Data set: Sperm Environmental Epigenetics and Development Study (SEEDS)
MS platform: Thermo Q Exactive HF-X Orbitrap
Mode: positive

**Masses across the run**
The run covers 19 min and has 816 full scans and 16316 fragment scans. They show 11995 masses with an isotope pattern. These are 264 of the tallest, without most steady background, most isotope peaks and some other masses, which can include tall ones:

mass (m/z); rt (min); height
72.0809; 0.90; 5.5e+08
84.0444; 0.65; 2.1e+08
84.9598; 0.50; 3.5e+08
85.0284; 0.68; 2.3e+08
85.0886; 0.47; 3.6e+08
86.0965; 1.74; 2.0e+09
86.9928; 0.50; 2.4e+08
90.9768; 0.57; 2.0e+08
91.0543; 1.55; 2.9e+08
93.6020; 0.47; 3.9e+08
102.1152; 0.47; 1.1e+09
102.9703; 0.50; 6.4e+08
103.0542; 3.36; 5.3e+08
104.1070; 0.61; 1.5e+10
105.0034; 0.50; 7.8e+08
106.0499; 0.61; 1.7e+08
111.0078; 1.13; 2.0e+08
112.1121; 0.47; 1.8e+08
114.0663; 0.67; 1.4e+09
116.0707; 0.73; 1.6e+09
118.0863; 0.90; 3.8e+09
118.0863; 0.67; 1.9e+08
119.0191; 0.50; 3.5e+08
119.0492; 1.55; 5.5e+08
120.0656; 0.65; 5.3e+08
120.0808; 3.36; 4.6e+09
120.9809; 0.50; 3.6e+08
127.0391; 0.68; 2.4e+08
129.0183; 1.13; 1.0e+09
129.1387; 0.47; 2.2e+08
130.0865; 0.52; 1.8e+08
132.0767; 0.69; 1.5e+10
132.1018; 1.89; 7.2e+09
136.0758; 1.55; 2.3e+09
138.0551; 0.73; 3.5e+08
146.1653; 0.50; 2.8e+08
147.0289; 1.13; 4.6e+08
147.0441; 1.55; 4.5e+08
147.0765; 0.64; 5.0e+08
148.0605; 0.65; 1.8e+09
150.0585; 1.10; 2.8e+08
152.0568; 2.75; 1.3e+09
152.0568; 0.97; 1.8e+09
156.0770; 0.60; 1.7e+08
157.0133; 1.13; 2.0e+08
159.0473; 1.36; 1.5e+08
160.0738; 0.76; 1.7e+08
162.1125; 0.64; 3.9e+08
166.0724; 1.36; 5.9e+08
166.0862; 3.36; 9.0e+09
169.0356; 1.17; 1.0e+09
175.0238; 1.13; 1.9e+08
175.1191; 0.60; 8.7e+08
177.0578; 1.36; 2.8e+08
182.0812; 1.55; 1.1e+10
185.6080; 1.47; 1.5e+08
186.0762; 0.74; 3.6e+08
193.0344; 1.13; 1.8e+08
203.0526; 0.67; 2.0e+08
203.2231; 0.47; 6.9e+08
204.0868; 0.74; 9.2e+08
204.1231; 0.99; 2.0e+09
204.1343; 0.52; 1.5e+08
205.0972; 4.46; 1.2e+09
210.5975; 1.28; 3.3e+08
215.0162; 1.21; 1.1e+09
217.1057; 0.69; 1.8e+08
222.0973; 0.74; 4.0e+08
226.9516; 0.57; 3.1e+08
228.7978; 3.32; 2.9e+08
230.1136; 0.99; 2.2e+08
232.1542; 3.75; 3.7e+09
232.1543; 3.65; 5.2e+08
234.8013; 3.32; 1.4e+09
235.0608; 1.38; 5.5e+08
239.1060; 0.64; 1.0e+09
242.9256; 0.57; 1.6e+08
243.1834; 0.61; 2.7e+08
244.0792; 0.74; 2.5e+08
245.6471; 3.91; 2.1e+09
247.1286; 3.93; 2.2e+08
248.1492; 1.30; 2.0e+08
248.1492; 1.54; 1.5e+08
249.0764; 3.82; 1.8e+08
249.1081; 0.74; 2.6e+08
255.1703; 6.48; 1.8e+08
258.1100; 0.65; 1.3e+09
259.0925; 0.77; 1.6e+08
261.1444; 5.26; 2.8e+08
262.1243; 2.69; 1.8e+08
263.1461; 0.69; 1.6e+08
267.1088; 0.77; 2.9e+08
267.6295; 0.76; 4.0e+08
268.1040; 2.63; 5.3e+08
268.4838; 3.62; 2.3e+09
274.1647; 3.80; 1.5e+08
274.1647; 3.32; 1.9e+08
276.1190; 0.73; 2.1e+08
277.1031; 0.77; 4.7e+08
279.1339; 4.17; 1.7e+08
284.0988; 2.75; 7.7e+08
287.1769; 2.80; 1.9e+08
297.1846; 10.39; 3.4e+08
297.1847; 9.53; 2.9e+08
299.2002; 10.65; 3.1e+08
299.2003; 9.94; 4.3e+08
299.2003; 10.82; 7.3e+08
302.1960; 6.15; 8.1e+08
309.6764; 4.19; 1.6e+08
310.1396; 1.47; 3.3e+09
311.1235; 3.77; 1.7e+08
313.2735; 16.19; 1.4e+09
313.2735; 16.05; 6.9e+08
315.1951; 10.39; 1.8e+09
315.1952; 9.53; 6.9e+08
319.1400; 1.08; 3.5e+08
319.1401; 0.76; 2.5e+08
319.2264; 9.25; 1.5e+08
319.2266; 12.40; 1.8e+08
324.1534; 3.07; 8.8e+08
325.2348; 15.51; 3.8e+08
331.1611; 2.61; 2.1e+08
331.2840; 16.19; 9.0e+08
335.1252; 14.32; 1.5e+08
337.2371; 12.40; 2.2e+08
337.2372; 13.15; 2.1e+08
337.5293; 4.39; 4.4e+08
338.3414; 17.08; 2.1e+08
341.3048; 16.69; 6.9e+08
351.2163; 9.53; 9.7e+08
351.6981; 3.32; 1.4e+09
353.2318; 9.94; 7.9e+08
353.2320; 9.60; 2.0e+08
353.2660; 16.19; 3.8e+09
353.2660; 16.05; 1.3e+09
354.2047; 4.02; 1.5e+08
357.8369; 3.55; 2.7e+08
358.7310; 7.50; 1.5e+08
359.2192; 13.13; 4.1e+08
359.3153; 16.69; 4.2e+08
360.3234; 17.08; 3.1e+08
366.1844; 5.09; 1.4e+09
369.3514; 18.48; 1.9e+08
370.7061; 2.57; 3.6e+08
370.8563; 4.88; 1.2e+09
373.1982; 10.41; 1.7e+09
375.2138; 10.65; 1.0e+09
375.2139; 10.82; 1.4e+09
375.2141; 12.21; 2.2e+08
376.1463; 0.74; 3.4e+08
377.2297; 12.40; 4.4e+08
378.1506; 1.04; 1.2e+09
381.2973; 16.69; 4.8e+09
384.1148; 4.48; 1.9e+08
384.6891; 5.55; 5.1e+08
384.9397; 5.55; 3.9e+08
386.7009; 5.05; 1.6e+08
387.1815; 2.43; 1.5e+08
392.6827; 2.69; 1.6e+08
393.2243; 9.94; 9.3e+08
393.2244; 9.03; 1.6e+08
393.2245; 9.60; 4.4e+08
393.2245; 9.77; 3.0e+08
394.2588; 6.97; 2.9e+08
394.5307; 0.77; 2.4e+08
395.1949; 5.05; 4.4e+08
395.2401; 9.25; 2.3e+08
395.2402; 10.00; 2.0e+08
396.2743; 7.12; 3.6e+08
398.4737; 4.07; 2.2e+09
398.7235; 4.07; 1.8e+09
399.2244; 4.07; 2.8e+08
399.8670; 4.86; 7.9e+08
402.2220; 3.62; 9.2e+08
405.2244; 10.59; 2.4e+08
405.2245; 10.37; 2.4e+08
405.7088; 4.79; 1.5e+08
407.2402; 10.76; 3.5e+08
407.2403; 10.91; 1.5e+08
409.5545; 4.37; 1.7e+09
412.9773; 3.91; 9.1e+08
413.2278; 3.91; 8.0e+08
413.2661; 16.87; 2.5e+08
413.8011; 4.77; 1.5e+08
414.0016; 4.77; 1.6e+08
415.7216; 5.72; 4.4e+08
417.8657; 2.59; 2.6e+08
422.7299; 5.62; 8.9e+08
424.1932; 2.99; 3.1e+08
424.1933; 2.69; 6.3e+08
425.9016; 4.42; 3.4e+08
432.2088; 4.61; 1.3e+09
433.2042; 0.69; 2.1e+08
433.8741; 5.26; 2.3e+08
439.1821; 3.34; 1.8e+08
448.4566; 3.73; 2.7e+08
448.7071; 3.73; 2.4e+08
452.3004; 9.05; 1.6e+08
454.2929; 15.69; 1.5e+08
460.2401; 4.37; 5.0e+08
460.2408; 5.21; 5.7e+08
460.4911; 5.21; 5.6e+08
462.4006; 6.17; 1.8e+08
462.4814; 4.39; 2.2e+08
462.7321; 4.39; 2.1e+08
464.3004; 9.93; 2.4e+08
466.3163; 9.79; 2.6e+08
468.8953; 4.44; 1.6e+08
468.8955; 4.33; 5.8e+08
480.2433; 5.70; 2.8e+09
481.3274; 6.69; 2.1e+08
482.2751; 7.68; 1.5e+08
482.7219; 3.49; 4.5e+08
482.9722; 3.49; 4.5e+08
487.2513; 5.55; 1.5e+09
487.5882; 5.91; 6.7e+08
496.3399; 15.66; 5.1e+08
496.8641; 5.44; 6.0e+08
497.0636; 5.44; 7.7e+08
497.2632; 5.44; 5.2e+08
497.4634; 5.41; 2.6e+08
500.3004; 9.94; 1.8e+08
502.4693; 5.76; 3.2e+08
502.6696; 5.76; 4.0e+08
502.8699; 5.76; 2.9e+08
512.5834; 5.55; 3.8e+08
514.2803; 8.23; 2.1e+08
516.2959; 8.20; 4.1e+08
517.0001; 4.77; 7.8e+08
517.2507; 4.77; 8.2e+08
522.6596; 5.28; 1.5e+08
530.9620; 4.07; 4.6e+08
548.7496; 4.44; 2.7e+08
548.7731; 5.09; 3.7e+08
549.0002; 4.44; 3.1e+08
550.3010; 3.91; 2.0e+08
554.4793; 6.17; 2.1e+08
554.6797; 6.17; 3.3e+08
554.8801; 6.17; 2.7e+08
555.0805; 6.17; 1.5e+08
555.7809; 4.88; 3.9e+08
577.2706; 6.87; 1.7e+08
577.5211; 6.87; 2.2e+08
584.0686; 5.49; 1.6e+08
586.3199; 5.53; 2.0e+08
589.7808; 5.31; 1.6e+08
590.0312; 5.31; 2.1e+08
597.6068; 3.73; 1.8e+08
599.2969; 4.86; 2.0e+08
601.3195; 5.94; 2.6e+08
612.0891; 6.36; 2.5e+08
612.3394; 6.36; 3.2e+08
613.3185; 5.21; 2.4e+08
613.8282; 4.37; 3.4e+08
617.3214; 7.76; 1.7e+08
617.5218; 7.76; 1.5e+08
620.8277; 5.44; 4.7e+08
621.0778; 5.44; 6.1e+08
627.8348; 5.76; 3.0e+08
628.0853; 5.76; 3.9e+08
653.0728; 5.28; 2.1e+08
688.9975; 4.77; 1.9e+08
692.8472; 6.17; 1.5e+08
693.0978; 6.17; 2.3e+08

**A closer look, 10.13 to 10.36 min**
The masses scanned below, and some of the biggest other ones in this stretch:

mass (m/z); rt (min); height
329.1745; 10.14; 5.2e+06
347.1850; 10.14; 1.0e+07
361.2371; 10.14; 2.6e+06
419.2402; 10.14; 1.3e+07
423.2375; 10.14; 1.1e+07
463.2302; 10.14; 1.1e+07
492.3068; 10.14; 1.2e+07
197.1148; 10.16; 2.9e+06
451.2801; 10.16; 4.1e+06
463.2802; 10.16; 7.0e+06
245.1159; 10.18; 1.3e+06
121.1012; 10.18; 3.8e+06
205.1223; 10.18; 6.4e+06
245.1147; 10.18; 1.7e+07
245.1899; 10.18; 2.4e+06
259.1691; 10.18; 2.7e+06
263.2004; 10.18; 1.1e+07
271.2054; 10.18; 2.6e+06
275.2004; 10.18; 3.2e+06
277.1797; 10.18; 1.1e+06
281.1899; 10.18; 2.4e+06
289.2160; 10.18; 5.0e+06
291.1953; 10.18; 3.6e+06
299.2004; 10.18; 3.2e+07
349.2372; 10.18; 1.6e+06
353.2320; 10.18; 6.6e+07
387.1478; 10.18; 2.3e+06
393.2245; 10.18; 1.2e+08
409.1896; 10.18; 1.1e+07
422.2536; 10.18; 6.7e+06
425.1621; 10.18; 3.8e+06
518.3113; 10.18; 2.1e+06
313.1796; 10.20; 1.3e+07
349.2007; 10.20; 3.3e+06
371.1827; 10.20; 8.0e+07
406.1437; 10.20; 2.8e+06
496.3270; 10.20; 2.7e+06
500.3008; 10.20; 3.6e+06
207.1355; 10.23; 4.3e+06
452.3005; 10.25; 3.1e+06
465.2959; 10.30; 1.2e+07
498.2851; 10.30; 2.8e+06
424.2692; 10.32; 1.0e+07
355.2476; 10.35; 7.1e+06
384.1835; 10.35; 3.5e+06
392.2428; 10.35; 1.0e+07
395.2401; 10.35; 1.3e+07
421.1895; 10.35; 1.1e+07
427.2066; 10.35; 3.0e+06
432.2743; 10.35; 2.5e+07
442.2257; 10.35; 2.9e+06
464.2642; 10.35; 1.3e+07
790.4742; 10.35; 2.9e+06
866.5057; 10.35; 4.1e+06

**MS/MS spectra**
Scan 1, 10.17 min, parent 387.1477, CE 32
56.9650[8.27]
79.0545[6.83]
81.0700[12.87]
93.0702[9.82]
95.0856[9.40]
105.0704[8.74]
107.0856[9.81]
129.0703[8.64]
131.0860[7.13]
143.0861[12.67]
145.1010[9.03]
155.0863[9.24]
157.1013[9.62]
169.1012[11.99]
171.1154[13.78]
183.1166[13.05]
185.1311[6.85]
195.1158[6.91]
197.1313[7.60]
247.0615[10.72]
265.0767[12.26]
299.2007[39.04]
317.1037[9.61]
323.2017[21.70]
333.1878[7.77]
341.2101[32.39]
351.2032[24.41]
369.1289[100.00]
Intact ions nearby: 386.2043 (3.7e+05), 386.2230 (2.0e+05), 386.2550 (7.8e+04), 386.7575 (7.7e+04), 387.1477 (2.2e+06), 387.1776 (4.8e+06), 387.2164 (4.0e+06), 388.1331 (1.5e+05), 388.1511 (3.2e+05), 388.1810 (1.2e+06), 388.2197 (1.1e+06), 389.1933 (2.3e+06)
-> Small ions: 169.1012 C13H13+, 157.1013 C12H13+, 145.1010 C11H13+, 143.0861 C11H11+, 131.0860 C10H11+, 129.0703 C10H9+, 107.0856 C8H11+, 105.0704 C8H9+, 95.0856 C7H11+, 93.0702 C7H9+, 81.0700 C6H9+, 79.0545 C6H7+. No confident formula. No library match. The spectrum may be mixed.

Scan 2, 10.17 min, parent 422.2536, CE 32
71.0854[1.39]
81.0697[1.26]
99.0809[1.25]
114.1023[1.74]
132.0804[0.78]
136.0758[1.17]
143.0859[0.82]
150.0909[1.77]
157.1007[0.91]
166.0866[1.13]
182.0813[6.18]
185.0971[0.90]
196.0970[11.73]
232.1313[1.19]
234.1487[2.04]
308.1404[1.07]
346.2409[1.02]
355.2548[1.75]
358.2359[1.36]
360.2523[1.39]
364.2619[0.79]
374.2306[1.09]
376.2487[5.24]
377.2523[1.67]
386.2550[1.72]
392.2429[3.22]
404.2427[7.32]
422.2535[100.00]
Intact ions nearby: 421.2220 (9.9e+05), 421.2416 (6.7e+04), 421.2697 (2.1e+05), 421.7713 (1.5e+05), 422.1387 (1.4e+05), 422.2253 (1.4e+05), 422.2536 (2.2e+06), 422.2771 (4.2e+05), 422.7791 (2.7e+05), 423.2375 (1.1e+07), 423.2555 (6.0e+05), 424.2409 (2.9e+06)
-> The ion is C23H36NO6+.
Peak formulas, by exact mass:
71.0854 C5H11+
81.0697 C6H9+
99.0809 C6H11O+
132.0804 C9H10N+
136.0758 C8H10NO+
143.0859 C11H11+
150.0909 C9H12NO+
157.1007 C12H13+
166.0866 C9H12NO2+
182.0813 C9H12NO3+
185.0971 C13H13O+
196.0970 C10H14NO3+
234.1487 C14H20NO2+
360.2523 C22H34NO3+ (CH2O3 lost)
376.2487 C22H34NO4+ (CH2O2 lost)
392.2429 C22H34NO5+ (CH2O lost)
404.2427 C23H34NO5+ (H2O lost)
422.2535 C23H36NO6+ (precursor)

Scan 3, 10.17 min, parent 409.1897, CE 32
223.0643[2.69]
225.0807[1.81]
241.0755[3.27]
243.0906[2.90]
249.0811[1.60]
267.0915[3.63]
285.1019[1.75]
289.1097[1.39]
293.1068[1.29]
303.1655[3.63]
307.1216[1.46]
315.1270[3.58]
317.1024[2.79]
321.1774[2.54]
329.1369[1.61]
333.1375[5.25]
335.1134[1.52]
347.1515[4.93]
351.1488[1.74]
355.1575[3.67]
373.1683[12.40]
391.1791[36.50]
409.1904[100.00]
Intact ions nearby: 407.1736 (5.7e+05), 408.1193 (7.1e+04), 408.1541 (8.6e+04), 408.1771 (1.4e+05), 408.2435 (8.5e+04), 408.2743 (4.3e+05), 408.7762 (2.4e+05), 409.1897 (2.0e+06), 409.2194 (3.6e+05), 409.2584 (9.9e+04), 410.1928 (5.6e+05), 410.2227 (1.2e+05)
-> Likely metal adduct ion.

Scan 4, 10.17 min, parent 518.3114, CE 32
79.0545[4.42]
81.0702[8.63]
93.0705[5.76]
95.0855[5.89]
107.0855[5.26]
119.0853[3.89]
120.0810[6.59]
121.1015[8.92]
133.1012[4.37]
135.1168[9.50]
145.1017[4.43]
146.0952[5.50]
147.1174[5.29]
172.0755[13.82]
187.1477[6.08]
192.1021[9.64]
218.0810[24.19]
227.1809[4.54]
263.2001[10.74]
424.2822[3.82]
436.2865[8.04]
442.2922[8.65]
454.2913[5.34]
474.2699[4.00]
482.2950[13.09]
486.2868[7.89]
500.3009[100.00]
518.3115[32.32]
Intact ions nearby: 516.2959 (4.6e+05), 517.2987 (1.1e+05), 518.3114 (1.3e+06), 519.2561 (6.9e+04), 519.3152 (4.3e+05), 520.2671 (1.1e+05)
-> C29H44NO7+; most likely C29H43NO7 as [M+H]+. No structure assigned.
Peak formulas, by exact mass:
79.0545 C6H7+
81.0702 C6H9+
93.0705 C7H9+
95.0855 C7H11+
107.0855 C8H11+
120.0810 C8H10N+
121.1015 C9H13+
133.1012 C10H13+
135.1168 C10H15+
145.1017 C11H13+
147.1174 C11H15+
172.0755 C11H10NO+
187.1477 C14H19+
192.1021 C11H14NO2+
218.0810 C12H12NO3+
263.2001 C17H27O2+
436.2865 C28H38NO3+
486.2868 C28H40NO6+ (CH4O lost)
500.3009 C29H42NO6+ (H2O lost)
518.3115 C29H44NO7+ (precursor)

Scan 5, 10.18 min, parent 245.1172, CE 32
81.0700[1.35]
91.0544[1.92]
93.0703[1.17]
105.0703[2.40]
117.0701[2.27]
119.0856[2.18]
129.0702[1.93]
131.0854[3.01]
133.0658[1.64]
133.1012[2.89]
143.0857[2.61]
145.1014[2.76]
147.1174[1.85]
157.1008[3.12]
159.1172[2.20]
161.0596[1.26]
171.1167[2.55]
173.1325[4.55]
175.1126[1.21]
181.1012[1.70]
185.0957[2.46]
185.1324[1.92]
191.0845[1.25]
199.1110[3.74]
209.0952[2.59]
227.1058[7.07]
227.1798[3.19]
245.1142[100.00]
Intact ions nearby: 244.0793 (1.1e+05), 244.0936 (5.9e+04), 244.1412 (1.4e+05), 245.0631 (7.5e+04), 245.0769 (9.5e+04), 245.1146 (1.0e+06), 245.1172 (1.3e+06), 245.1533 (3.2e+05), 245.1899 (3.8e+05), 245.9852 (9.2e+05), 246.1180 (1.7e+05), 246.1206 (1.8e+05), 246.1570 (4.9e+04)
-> Precursor loses H2O to 227.1058, 2 H2O to 209.0952, CH2O2 to 199.1110, C2H2O3 to 171.1167. Small ions: 173.1325 C13H17+, 171.1167 C13H15+, 159.1172 C12H15+, 157.1008 C12H13+, 147.1174 C11H15+, 145.1014 C11H13+, 143.0857 C11H11+, 133.1012 C10H13+, 131.0854 C10H11+, 129.0702 C10H9+, 119.0856 C9H11+, 117.0701 C9H9+, 105.0703 C8H9+, 93.0703 C7H9+, 91.0544 C7H7+, 81.0700 C6H9+. No confident formula. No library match. The spectrum may be mixed.

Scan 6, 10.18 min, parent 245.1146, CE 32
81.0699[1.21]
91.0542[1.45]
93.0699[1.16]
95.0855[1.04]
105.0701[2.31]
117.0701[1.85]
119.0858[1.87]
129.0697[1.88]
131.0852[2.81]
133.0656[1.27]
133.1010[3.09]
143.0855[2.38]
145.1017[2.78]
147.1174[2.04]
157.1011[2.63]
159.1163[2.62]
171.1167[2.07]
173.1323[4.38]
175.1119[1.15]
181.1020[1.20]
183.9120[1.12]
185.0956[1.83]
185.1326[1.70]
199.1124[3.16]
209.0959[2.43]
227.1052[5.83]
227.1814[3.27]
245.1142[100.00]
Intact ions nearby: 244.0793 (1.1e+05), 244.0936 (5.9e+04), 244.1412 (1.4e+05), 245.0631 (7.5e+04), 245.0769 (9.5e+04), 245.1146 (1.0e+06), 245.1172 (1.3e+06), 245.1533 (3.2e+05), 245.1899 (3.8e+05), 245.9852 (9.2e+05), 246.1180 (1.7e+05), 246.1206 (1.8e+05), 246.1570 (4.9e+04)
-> Best ion formula, uncertain: C13H18NaO3+. The spectrum may be mixed.
Peak formulas, by exact mass:
81.0699 C6H9+
91.0542 C7H7+
93.0699 C7H9+
95.0855 C7H11+
105.0701 C8H9+
117.0701 C9H9+
119.0858 C9H11+
129.0697 C10H9+
131.0852 C10H11+
133.0656 C9H9O+
133.1010 C10H13+
143.0855 C11H11+
145.1017 C11H13+
147.1174 C11H15+ (C2H3NaO3 lost)
157.1011 C12H13+
159.1163 C12H15+ (CH3NaO3 lost)
171.1167 C13H15+
175.1119 C12H15O+ (CH3NaO2 lost)
185.0956 C13H13O+
227.1052 C13H16NaO2+ (H2O lost)
245.1142 C13H18NaO3+ (precursor)

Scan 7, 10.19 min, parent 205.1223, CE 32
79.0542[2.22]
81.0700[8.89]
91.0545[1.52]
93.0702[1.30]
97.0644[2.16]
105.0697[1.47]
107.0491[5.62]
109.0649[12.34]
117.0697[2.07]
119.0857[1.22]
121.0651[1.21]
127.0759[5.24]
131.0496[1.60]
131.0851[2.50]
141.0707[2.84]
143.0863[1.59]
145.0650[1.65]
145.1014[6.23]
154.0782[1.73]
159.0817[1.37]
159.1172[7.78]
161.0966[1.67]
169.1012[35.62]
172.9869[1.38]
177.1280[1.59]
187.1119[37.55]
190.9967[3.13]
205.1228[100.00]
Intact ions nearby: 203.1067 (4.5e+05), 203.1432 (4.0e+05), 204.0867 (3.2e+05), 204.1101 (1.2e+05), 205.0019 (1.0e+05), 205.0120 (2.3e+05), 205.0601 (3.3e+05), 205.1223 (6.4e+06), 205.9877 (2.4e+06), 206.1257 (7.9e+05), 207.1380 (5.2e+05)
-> The ion is C13H17O2+.
Peak formulas, by exact mass:
79.0542 C6H7+
81.0700 C6H9+
91.0545 C7H7+
97.0644 C6H9O+
107.0491 C7H7O+ (C6H10O lost)
109.0649 C7H9O+ (C6H8O lost)
117.0697 C9H9+ (C4H8O2 lost)
127.0759 C7H11O2+ (C6H6 lost)
131.0496 C9H7O+ (C4H10O lost)
131.0851 C10H11+ (C3H6O2 lost)
141.0707 C11H9+
143.0863 C11H11+ (C2H6O2 lost)
145.0650 C10H9O+ (C3H8O lost)
145.1014 C11H13+ (C2H4O2 lost)
159.1172 C12H15+ (CH2O2 lost)
161.0966 C11H13O+ (C2H4O lost)
169.1012 C13H13+ (2 H2O lost)
177.1280 C12H17O+ (CO lost)
187.1119 C13H15O+ (H2O lost)
205.1228 C13H17O2+ (precursor)

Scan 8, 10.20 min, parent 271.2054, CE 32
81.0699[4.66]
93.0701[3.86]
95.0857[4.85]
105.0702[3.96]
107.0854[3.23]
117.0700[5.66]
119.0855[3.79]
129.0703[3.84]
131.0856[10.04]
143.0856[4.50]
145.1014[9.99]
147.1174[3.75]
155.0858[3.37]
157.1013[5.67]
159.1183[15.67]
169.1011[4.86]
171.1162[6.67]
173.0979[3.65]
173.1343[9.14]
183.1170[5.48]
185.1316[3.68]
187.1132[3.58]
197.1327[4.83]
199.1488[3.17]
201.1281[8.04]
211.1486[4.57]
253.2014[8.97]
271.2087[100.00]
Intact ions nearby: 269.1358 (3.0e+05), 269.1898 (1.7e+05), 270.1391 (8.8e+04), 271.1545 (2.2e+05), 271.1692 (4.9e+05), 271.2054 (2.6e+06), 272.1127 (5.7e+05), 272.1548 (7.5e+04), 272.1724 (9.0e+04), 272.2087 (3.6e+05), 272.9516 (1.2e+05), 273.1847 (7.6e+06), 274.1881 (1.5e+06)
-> Small ions: 169.1011 C13H13+, 157.1013 C12H13+, 155.0858 C12H11+, 147.1174 C11H15+, 145.1014 C11H13+, 143.0856 C11H11+, 131.0856 C10H11+, 129.0703 C10H9+, 119.0855 C9H11+, 117.0700 C9H9+, 107.0854 C8H11+, 105.0702 C8H9+, 95.0857 C7H11+, 93.0701 C7H9+, 81.0699 C6H9+. No confident formula. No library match.

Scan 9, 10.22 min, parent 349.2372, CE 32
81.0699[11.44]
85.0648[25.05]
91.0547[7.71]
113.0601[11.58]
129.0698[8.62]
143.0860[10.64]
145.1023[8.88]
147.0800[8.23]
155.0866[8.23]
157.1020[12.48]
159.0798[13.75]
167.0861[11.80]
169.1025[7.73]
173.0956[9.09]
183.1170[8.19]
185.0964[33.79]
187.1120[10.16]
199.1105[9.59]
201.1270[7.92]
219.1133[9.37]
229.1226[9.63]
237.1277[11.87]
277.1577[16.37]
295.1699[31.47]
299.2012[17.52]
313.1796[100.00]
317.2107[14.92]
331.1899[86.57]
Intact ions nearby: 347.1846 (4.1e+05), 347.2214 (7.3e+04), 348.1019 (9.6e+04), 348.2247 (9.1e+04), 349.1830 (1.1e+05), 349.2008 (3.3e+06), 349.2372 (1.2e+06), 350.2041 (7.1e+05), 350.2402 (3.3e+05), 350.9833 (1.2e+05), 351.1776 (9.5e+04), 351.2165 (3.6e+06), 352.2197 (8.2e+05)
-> Best ion formula, uncertain: C21H33O4+. Much of the strong signal is not assigned to this ion. The spectrum may be mixed.

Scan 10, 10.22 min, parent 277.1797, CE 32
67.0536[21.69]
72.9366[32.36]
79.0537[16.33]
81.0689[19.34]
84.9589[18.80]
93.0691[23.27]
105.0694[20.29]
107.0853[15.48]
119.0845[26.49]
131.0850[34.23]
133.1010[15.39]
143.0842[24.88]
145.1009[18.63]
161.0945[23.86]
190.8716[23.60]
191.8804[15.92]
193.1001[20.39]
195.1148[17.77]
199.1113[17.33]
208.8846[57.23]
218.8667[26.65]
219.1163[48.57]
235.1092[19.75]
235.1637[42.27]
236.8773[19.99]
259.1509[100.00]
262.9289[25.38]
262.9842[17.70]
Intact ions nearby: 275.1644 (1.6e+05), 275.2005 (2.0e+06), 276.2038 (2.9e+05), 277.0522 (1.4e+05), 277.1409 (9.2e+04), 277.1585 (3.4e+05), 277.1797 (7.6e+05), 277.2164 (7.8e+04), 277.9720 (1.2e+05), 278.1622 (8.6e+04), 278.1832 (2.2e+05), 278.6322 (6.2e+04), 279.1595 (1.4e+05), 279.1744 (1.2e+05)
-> Best ion formula, uncertain: C17H25O3+.

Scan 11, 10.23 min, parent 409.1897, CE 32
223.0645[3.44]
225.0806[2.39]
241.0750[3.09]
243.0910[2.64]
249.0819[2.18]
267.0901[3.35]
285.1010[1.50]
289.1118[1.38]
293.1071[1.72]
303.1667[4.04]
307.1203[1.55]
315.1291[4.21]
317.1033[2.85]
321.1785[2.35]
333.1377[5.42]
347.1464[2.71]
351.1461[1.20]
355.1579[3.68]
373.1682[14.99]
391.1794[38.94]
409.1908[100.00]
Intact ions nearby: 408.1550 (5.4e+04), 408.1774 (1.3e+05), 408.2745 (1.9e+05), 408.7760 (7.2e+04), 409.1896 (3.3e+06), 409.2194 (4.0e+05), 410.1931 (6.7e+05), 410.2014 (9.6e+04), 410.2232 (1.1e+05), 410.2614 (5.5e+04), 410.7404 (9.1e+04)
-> Likely metal adduct ion.

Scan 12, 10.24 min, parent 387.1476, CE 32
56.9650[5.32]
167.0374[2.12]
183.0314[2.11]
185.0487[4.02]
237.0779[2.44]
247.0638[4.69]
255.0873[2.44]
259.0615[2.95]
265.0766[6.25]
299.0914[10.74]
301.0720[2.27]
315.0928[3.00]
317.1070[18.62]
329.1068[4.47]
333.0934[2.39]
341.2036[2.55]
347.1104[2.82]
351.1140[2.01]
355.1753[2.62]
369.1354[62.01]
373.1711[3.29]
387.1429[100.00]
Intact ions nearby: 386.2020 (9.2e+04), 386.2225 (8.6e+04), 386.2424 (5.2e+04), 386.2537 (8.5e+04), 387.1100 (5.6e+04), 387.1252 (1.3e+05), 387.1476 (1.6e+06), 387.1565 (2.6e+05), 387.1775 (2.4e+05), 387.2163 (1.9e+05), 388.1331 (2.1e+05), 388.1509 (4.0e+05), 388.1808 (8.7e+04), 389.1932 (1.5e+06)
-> Tentative formulas, best first: C19H20FN4O4+ 0.36. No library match.

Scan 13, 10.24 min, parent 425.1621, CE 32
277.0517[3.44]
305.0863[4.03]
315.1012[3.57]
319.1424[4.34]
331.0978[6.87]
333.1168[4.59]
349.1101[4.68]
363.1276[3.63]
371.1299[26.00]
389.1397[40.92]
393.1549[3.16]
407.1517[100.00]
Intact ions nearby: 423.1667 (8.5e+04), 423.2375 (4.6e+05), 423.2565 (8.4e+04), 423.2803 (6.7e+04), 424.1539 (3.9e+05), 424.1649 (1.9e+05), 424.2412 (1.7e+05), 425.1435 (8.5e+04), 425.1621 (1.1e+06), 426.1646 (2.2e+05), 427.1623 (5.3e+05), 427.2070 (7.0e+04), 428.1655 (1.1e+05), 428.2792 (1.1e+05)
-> Precursor loses H2O to 407.1517, 3 H2O to 371.1299. Tentative formulas, best first: C22H22FN4O4+ 0.18. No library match.

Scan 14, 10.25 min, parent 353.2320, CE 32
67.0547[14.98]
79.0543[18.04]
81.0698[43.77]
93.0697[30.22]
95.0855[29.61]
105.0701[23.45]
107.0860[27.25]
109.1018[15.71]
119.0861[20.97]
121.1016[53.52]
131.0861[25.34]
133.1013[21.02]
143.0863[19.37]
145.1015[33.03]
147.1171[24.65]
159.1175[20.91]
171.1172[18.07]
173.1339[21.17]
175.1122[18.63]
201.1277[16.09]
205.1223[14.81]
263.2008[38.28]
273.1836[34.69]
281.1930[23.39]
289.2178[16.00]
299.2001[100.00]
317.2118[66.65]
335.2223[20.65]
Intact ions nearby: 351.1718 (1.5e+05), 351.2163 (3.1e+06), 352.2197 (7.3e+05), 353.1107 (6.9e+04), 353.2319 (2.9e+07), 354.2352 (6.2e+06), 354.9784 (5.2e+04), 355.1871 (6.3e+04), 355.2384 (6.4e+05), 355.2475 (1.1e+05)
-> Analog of 16,16-dimethyl Prostaglandin E1 (CCCCC(C)(C)C(O)C=CC1C(O)CC(=O)C1CCCCCCC(=O)O); mass difference -30.0470, -C2H6. Formula C20H32O5, [M+H]+. The scaffold is a hypothesis.
Peak formulas, by exact mass:
79.0543 C6H7+
81.0698 C6H9+
93.0697 C7H9+
95.0855 C7H11+
105.0701 C8H9+
107.0860 C8H11+
109.1018 C8H13+
121.1016 C9H13+
131.0861 C10H11+
133.1013 C10H13+
143.0863 C11H11+
145.1015 C11H13+
147.1171 C11H15+
159.1175 C12H15+
171.1172 C13H15+
175.1122 C12H15O+
299.2001 C20H27O2+ (3 H2O lost)
317.2118 C20H29O3+ (2 H2O lost)
335.2223 C20H31O4+ (H2O lost)

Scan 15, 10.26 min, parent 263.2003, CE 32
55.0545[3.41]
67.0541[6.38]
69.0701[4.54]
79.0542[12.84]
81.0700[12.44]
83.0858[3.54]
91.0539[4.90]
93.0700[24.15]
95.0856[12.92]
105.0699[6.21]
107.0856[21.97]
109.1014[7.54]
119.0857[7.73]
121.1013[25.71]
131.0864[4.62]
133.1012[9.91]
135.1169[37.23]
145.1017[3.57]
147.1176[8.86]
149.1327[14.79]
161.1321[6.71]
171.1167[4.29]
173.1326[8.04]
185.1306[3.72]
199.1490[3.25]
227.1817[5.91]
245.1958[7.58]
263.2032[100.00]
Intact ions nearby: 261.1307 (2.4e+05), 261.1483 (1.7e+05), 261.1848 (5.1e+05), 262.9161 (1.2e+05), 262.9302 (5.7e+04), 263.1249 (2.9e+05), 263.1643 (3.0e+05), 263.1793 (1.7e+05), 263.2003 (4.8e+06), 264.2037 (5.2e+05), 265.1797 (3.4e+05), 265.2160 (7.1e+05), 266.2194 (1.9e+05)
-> Elutes with scan 14, which has this ion among its fragments, so it may be a piece broken off in the ion source. From this scan alone: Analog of FA 18:4 ethyl ester; mass difference -42.0470, -C3H6. Formula C17H26O2, [M+H]+. Reads as C3H6 fewer (shorter chain). The formula is firmer than the structure.
Peak formulas, by exact mass:
55.0545 C4H7+
67.0541 C5H7+
69.0701 C5H9+
79.0542 C6H7+
81.0700 C6H9+
83.0858 C6H11+
91.0539 C7H7+
93.0700 C7H9+
95.0856 C7H11+
105.0699 C8H9+
107.0856 C8H11+
109.1014 C8H13+
119.0857 C9H11+
121.1013 C9H13+
131.0864 C10H11+
133.1012 C10H13+
135.1169 C10H15+
145.1017 C11H13+
147.1176 C11H15+
149.1327 C11H17+
161.1321 C12H17+
173.1326 C13H17+ (C4H10O2 lost)
199.1490 C15H19+
263.2032 C17H27O2+ (precursor)

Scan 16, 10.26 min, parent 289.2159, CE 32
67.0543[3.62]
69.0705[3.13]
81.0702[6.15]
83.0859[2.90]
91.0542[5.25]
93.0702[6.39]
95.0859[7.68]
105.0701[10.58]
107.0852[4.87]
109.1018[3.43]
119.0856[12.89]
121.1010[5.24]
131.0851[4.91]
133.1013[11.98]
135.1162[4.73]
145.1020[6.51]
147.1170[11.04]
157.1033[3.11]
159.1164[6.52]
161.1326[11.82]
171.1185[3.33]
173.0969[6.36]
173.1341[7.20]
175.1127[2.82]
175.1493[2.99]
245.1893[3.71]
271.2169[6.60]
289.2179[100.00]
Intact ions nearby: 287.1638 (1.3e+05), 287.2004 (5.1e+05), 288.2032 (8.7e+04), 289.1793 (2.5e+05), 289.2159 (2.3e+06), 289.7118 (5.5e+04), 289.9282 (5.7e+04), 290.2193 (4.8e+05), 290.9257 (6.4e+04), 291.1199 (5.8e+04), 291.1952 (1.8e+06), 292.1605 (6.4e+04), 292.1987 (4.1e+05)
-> The ion is C19H29O2+.
Peak formulas, by exact mass:
67.0543 C5H7+
69.0705 C5H9+
81.0702 C6H9+
83.0859 C6H11+
91.0542 C7H7+
93.0702 C7H9+
95.0859 C7H11+
105.0701 C8H9+
107.0852 C8H11+
109.1018 C8H13+
119.0856 C9H11+
121.1010 C9H13+
131.0851 C10H11+
133.1013 C10H13+
135.1162 C10H15+
145.1020 C11H13+
147.1170 C11H15+
159.1164 C12H15+
161.1326 C12H17+
173.0969 C12H13O+
175.1127 C12H15O+
175.1493 C13H19+
245.1893 C17H25O+ (C2H4O lost)
289.2179 C19H29O2+ (precursor)

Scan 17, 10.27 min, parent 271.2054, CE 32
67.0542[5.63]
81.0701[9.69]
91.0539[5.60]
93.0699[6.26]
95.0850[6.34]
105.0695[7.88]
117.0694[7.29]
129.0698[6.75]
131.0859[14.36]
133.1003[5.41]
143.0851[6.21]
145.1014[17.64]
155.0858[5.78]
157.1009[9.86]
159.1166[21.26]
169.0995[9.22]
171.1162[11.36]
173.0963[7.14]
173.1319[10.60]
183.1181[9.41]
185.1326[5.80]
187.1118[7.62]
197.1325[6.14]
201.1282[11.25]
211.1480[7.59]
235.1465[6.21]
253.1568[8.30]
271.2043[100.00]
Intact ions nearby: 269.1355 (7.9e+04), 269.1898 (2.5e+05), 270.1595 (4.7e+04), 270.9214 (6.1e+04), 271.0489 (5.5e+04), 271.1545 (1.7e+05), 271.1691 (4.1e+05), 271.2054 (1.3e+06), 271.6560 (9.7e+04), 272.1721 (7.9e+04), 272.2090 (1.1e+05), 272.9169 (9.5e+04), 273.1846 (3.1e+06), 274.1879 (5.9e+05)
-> The ion is C19H27O+.
Peak formulas, by exact mass:
67.0542 C5H7+
81.0701 C6H9+
91.0539 C7H7+
93.0699 C7H9+
95.0850 C7H11+
105.0695 C8H9+
117.0694 C9H9+
129.0698 C10H9+
131.0859 C10H11+
143.0851 C11H11+
145.1014 C11H13+
155.0858 C12H11+
157.1009 C12H13+
159.1166 C12H15+
171.1162 C13H15+
173.0963 C12H13O+ (C7H14 lost)
173.1319 C13H17+ (C6H10O lost)
185.1326 C14H17+ (C5H10O lost)
187.1118 C13H15O+ (C6H12 lost)
197.1325 C15H17+ (C4H10O lost)
201.1282 C14H17O+ (C5H10 lost)
211.1480 C16H19+ (C3H8O lost)
271.2043 C19H27O+ (precursor)

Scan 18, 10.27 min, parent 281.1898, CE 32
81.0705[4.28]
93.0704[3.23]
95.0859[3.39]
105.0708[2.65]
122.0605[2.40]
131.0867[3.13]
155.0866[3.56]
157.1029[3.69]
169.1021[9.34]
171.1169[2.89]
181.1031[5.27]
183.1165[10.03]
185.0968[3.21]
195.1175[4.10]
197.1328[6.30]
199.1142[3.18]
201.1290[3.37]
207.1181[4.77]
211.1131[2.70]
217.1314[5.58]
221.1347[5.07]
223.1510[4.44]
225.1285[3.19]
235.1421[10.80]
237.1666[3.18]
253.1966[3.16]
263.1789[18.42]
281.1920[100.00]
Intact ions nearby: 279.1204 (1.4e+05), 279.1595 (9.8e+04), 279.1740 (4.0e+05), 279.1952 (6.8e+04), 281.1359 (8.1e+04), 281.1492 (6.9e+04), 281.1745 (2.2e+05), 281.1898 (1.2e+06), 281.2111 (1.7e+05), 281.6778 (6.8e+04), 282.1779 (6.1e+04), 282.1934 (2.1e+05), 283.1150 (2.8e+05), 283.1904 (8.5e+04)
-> Precursor loses H2O to 263.1789, C4H8 to 225.1285. Small ions: 171.1169 C13H15+, 95.0859 C7H11+, 93.0704 C7H9+, 81.0705 C6H9+. No confident formula. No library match.

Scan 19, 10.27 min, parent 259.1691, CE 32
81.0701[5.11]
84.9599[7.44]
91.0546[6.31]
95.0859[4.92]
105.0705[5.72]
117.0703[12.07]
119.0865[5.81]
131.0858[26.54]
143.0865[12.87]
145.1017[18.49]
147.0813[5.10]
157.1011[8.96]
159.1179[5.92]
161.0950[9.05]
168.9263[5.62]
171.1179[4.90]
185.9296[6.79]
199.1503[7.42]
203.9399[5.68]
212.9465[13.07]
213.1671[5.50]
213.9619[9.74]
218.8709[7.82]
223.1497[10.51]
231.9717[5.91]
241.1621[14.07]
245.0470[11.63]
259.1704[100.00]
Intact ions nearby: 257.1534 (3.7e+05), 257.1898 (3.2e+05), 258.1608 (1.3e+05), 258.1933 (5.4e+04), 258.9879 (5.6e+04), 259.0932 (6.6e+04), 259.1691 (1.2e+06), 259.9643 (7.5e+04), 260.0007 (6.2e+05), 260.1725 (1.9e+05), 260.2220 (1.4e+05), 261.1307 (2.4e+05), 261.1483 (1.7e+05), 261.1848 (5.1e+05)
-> Best ion formula, uncertain: C17H23O2+.
Peak formulas, by exact mass:
81.0701 C6H9+
91.0546 C7H7+
95.0859 C7H11+
105.0705 C8H9+
117.0703 C9H9+
119.0865 C9H11+
131.0858 C10H11+
143.0865 C11H11+
145.1017 C11H13+
147.0813 C10H11O+
157.1011 C12H13+
159.1179 C12H15+
171.1179 C13H15+ (C4H8O2 lost)
259.1704 C17H23O2+ (precursor)

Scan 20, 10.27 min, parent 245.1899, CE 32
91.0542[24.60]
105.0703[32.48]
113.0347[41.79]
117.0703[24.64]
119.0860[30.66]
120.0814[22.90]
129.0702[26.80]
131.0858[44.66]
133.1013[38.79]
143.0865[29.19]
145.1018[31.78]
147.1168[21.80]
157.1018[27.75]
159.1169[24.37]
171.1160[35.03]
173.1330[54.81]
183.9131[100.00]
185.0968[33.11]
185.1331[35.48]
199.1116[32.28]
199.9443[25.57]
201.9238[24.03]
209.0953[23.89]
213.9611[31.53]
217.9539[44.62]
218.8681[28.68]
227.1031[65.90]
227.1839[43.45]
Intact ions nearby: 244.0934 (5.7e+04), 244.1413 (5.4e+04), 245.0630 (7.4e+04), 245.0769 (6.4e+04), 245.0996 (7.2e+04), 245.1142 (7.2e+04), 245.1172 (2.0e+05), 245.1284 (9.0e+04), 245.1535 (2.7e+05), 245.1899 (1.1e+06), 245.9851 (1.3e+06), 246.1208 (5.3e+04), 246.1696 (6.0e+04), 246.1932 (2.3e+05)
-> Small ions: 173.1330 C13H17+, 159.1169 C12H15+, 157.1018 C12H13+, 147.1168 C11H15+, 145.1018 C11H13+, 133.1013 C10H13+, 131.0858 C10H11+, 129.0702 C10H9+, 119.0860 C9H11+, 117.0703 C9H9+, 105.0703 C8H9+, 91.0542 C7H7+. No confident formula. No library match.

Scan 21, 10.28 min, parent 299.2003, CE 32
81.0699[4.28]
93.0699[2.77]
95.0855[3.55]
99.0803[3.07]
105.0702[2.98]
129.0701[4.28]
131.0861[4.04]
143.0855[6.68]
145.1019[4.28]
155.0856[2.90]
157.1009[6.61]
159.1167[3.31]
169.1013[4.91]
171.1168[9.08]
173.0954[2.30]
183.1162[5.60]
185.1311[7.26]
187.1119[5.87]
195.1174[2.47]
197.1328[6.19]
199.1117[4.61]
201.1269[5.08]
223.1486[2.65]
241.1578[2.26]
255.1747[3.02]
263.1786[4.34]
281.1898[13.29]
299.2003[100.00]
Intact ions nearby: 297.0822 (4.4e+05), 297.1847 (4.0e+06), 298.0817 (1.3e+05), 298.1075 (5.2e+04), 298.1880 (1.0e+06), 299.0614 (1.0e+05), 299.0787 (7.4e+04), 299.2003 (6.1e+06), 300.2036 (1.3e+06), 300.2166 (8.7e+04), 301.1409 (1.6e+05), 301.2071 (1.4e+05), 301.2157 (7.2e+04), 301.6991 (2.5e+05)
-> The ion is C20H27O2+.
Structure candidates for C20H30O4 [M+H-2H2O]+, most likely first:
0.12 Prostaglandin J2, CCCCCC(O)C=CC1C(=O)C=CC1CC=CCCCC(=O)O
0.88 something else
Peak formulas, by exact mass:
81.0699 C6H9+
93.0699 C7H9+
95.0855 C7H11+
99.0803 C6H11O+
105.0702 C8H9+
129.0701 C10H9+
131.0861 C10H11+
143.0855 C11H11+
145.1019 C11H13+
155.0856 C12H11+
157.1009 C12H13+
159.1167 C12H15+
169.1013 C13H13+
171.1168 C13H15+
173.0954 C12H13O+
183.1162 C14H15+
187.1119 C13H15O+
195.1174 C15H15+
197.1328 C15H17+
199.1117 C14H15O+
201.1269 C14H17O+ (C6H10O lost)
223.1486 C17H19+ (C3H8O2 lost)
255.1747 C18H23O+ (C2H4O lost)
281.1898 C20H25O+ (H2O lost)
299.2003 C20H27O2+ (precursor)

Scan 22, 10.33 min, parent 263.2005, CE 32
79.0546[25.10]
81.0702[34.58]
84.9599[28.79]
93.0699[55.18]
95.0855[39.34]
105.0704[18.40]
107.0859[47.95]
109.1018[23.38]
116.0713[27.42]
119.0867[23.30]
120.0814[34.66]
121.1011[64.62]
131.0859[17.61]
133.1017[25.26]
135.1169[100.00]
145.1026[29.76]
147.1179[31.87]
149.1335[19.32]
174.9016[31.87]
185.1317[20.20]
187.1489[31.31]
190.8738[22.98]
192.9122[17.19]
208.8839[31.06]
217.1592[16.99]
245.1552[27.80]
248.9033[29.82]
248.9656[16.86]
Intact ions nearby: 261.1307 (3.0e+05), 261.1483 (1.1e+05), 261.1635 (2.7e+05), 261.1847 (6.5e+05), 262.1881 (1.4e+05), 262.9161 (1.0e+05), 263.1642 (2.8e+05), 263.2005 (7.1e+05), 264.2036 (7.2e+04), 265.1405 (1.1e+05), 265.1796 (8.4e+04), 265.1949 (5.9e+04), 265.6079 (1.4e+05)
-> Comes out with scan 14, which has this ion among its fragments, so it may be a piece formed before the scan. From this scan alone: Precursor loses C2H6O to 217.1592. Small ions: 135.1169 C10H15+, 133.1017 C10H13+, 131.0859 C10H11+, 121.1011 C9H13+, 109.1018 C8H13+, 107.0859 C8H11+, 105.0704 C8H9+, 95.0855 C7H11+, 93.0699 C7H9+, 81.0702 C6H9+, 79.0546 C6H7+. No confident formula. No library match.

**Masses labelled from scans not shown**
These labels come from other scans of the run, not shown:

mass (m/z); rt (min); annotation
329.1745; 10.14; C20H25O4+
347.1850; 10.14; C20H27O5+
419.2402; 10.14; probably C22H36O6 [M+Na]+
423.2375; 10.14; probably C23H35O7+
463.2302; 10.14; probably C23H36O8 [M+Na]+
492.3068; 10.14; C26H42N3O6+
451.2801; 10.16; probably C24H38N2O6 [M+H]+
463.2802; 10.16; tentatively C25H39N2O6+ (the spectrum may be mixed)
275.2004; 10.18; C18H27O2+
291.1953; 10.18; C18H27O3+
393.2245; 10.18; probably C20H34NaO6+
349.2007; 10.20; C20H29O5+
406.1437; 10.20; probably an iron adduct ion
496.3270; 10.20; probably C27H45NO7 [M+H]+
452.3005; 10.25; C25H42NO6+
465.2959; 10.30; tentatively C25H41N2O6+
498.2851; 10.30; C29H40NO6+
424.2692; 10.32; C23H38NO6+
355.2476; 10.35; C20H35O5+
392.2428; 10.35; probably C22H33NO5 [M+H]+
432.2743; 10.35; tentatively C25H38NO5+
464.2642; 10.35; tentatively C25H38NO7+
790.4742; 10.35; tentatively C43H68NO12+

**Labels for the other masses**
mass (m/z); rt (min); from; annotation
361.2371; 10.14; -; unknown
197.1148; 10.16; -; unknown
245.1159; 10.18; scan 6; tentatively C13H18NaO3+ (the spectrum may be mixed)
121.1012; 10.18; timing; probably an in-source fragment of the molecule that gives 353.2320 (C20H32O5)
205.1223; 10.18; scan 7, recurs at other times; C13H17O2+ (perhaps background, or a peak's tail)
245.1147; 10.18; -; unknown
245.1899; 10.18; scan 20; unknown
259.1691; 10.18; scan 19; tentatively C17H23O2+
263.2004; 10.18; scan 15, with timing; C17H27O2+, probably an in-source fragment of the molecule that gives 353.2320 (C20H32O5)
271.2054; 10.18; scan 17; C19H27O+
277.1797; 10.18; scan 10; tentatively C17H25O3+
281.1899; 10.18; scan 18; unknown
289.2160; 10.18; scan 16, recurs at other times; C19H29O2+ (perhaps background, or a peak's tail)
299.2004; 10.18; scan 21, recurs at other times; C20H27O2+ (perhaps background, or a peak's tail)
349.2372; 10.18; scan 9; tentatively C21H33O4+ (the spectrum may be mixed)
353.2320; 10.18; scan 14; probably C20H32O5 [M+H]+
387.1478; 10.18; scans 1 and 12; unknown
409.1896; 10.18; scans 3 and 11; probably a metal adduct ion
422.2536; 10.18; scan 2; C23H36NO6+
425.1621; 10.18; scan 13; unknown
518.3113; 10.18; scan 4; probably C29H43NO7 [M+H]+
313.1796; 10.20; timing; probably [M+H-2H2O]+ of the molecule that gives 349.2007 (C20H28O5)
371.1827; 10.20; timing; probably [M+Na]+ of the molecule that gives 349.2007 (C20H28O5)
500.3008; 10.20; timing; probably [M+H-H2O]+ of the molecule that gives 518.3113 (C29H43NO7)
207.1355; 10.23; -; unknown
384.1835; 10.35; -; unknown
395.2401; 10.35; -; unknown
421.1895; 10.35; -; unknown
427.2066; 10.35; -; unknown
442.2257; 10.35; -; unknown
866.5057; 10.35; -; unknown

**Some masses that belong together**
- At 10.18 min, 3 masses probably come from one molecule, C20H32O5: 353.2320 [M+H]+, 121.1012 fragment and 263.2004 fragment.
- At 10.18 min, 2 masses probably come from one molecule, C29H43NO7: 518.3113 [M+H]+ and 500.3008 [M+H-H2O]+.
- At 10.20 min, 3 masses probably come from one molecule, C20H28O5: 349.2007 [M+H]+, 371.1827 [M+Na]+ and 313.1796 [M+H-2H2O]+.